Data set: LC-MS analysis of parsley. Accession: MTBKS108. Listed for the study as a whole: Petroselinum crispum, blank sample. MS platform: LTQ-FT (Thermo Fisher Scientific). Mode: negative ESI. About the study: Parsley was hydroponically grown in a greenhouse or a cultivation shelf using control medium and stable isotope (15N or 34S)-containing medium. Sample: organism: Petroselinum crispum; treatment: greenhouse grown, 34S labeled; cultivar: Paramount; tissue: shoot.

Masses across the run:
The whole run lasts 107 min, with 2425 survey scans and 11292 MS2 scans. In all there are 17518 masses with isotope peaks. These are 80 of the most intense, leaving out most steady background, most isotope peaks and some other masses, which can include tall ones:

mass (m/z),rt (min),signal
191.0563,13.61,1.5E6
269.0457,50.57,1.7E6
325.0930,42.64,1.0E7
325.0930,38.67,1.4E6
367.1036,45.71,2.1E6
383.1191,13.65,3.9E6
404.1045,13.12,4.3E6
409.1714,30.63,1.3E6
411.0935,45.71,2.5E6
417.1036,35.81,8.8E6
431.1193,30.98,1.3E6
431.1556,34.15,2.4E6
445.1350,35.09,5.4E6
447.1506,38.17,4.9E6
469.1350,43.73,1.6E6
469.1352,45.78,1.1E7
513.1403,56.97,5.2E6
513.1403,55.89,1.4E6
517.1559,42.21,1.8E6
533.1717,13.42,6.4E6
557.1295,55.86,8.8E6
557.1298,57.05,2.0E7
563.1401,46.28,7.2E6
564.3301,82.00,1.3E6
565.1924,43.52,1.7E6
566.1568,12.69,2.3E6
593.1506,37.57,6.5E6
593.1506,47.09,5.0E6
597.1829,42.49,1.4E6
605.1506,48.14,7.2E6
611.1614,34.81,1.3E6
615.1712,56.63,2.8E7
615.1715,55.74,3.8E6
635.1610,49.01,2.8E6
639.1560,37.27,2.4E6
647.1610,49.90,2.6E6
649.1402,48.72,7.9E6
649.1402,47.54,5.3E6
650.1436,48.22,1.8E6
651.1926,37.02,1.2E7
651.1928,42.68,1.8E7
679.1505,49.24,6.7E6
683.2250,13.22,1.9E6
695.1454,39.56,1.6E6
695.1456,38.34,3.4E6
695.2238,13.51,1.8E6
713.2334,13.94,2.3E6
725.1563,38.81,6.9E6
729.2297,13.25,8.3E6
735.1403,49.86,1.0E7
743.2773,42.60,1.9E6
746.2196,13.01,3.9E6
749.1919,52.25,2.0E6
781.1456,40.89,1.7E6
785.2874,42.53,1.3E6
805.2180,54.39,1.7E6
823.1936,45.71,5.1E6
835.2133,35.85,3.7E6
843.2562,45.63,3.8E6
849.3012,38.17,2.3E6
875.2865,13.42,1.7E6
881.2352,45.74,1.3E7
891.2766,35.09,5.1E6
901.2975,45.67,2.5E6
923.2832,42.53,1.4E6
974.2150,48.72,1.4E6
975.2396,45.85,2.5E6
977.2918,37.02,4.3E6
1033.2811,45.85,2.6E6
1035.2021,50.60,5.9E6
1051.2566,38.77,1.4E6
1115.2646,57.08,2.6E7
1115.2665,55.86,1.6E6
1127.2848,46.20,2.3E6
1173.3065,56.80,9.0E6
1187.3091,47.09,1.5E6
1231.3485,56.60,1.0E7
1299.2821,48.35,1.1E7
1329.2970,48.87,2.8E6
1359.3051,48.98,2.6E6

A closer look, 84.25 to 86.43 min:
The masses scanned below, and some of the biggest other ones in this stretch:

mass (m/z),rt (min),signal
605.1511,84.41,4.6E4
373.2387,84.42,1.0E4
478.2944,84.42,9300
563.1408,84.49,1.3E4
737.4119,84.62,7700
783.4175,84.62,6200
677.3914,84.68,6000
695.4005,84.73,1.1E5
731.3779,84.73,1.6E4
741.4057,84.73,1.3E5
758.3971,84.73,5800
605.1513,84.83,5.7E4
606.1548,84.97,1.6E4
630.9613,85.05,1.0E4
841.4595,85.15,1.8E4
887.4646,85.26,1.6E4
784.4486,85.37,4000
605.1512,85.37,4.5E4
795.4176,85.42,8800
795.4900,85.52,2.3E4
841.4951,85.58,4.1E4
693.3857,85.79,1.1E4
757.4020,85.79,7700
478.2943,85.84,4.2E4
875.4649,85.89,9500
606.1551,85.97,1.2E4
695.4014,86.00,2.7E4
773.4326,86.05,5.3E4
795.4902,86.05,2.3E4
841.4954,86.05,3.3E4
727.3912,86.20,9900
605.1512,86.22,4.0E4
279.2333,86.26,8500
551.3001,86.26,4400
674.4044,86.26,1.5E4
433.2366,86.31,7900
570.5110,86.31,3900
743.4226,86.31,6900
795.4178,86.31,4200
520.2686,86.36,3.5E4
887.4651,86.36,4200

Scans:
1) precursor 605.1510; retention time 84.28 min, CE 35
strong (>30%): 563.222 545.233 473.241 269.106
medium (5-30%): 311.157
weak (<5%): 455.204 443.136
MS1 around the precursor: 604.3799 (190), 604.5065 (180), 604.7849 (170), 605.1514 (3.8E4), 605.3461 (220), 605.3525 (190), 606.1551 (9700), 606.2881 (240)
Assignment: Composition C28H29O15-; not identified further. A better scan would help confirm this. Much of the strong signal is not assigned to this ion.

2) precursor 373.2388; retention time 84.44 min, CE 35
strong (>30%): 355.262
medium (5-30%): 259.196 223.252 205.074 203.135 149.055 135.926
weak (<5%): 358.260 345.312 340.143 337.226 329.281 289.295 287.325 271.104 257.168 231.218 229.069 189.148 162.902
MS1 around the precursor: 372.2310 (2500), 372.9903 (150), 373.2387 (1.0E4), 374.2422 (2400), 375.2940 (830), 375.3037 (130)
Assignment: Composition C23H33O4-; not identified further. A better scan would help confirm this. Much of the strong signal is not assigned to this ion.

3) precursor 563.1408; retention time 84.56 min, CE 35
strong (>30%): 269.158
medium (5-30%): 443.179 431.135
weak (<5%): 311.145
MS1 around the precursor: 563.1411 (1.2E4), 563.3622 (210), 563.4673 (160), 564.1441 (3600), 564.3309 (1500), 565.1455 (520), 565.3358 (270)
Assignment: Tentative composition C26H27O14-. A better scan would help confirm this. Much of the strong signal is not assigned to this ion.

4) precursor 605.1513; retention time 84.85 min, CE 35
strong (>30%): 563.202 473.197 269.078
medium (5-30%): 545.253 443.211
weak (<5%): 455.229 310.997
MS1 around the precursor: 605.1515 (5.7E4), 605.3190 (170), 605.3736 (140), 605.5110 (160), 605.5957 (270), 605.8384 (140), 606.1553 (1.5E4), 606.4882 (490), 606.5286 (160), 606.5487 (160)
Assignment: Tentative composition C28H29O15-. A better scan would help confirm this. Much of the strong signal is not assigned to this ion.

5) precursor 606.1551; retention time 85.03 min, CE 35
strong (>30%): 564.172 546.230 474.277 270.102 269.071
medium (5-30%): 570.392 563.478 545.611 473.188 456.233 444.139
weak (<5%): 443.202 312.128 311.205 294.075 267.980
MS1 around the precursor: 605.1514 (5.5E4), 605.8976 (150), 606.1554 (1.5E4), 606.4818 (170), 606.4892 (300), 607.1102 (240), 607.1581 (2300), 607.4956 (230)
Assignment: Tentative composition C28H29O15-. The selected precursor is its M+1 isotope peak.

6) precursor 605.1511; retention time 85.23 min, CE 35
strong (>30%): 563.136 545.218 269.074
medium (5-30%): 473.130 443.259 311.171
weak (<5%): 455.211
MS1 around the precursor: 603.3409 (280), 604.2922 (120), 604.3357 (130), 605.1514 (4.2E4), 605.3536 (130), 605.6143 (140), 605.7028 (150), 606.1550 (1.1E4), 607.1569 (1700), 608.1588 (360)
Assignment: Composition C28H29O15-; not identified further. A better scan would help confirm this. Much of the strong signal is not assigned to this ion.

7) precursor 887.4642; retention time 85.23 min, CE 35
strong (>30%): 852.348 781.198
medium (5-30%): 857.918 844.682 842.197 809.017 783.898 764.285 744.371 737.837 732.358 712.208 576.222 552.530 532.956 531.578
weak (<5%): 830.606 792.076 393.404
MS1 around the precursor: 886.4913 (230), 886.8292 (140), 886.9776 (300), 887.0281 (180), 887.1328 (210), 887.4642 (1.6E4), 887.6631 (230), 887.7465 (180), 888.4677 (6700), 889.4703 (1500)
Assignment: Tentative composition C44H71O18-. A better scan would help confirm this. Much of the strong signal is not assigned to this ion.

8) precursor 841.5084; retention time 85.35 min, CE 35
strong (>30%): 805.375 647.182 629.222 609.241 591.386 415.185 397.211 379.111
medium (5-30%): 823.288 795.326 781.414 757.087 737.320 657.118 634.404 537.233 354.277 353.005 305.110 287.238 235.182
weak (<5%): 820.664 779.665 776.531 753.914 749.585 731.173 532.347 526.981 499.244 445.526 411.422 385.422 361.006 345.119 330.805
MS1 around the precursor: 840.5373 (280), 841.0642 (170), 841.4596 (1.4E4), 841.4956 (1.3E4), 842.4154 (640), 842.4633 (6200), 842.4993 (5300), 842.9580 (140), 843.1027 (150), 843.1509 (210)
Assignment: Tentative composition C41H78O15P-.

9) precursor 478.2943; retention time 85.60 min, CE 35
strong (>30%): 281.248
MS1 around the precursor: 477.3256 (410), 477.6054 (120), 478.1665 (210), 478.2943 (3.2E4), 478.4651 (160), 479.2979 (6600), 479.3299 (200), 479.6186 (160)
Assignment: Probably LPE 18:1, C23H46NO7P, as [M-H]-. Estimated probability 0.72.
Peaks: m/z 281.248 C18H33O2-

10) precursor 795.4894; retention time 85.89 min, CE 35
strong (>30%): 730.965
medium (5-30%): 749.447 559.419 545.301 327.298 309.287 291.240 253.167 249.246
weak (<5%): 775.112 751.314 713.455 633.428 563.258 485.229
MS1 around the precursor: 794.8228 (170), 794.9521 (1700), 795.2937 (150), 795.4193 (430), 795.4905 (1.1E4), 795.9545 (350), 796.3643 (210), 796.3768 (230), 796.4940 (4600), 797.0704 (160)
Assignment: Tentative composition C43H71O13-. A better scan would help confirm this. Much of the strong signal is not assigned to this ion.

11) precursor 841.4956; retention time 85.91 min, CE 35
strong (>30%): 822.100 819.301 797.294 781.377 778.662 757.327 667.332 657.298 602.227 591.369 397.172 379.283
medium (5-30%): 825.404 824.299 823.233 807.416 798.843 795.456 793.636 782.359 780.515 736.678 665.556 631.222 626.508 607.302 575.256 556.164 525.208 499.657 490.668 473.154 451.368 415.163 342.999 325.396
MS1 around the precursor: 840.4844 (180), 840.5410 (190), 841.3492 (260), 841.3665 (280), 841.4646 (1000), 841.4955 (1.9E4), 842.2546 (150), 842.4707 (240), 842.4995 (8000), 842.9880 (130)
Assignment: Tentative composition C44H73O15-. A better scan would help confirm this. Much of the strong signal is not assigned to this ion.

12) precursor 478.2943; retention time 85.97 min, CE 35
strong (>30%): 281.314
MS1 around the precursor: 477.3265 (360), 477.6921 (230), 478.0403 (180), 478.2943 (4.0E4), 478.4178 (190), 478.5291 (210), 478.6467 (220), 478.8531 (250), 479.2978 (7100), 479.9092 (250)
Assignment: Composition C23H45NO7P-; not identified further. A better scan would help confirm this.

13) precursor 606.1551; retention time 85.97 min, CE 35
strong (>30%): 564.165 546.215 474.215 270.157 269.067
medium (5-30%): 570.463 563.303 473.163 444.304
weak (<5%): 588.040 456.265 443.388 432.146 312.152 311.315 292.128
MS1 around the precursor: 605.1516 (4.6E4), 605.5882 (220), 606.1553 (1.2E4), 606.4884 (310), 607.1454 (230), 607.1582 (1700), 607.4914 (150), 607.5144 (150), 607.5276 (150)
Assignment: Tentative composition C28H29O15-. The selected precursor is its M+1 isotope peak.

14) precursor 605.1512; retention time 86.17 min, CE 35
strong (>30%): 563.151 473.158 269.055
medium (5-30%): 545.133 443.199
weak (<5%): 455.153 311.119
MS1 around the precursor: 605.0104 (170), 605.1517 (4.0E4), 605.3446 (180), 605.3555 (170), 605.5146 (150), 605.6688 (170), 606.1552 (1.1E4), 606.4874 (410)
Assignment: Composition C28H29O15-; not identified further. A better scan would help confirm this. Much of the strong signal is not assigned to this ion.

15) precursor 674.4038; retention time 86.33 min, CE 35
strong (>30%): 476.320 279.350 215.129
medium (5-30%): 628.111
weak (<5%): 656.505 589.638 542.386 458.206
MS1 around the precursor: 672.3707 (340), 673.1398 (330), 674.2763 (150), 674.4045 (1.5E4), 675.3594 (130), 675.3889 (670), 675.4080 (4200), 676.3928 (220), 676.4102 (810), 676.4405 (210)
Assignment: Tentatively the lipid PS 28:2 (C34H62NO10P, [M-H]-). A better scan would help confirm this. Estimated probability 0.53.
Peaks: m/z 215.129 C11H19O4-

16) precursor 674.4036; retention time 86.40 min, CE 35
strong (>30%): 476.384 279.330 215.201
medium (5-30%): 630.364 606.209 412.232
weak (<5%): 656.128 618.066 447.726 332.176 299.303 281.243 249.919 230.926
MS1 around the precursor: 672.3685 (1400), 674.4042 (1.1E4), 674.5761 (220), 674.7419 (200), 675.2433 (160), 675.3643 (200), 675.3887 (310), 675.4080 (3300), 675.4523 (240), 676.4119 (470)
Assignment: Tentative composition C34H61NO10P-. A better scan would help confirm this.

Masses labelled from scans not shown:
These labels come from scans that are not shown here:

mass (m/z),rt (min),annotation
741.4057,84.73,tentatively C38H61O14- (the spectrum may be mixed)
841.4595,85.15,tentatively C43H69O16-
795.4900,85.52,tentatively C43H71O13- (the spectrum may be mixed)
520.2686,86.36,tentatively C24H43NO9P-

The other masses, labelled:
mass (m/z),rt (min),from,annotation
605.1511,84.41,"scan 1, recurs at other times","probably C28H29O15- (the spectrum may be mixed) (perhaps background, or a peak's tail)"
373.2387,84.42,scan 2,probably C23H33O4- (the spectrum may be mixed)
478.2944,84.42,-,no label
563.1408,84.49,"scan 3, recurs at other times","tentatively C26H27O14- (the spectrum may be mixed) (perhaps background, or a peak's tail)"
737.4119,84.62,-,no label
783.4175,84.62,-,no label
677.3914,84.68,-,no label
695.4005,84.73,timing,probably [M-H]- of the molecule that gives 741.4057 (tentatively C37H60O12)
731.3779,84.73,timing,probably [M+Cl]- of the molecule that gives 741.4057 (tentatively C37H60O12)
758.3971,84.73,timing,probably [M+NO3]- of the molecule that gives 741.4057 (tentatively C37H60O12)
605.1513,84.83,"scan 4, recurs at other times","tentatively C28H29O15- (the spectrum may be mixed) (perhaps background, or a peak's tail)"
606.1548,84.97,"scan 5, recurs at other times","perhaps an isotope peak of C28H29O15- (perhaps background, or a peak's tail)"
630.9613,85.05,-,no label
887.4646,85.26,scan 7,tentatively C44H71O18- (the spectrum may be mixed)
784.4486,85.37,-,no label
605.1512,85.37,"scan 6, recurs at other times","probably C28H29O15- (the spectrum may be mixed) (perhaps background, or a peak's tail)"
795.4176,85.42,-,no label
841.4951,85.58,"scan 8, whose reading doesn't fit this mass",no label
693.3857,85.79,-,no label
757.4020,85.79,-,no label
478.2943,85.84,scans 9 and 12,"likely LPE 18:1, C23H46NO7P [M-H]-"
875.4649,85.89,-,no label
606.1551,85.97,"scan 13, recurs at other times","perhaps an isotope peak of C28H29O15- (perhaps background, or a peak's tail)"
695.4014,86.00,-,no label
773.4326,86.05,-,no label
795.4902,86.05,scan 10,tentatively C43H71O13- (the spectrum may be mixed)
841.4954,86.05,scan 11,tentatively C44H73O15- (the spectrum may be mixed)
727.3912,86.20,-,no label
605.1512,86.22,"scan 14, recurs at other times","probably C28H29O15- (the spectrum may be mixed) (perhaps background, or a peak's tail)"
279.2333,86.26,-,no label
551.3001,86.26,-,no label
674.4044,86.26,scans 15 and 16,"tentatively PS 28:2, C34H62NO10P [M-H]-"
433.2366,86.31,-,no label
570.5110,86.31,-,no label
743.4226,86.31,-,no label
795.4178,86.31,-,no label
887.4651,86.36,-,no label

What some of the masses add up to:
- At 84.73 min, 4 masses probably come from one molecule, C37H60O12: 741.4057 [M+HCOO]-, 695.4005 [M-H]-, 731.3779 [M+Cl]- and 758.3971 [M+NO3]-.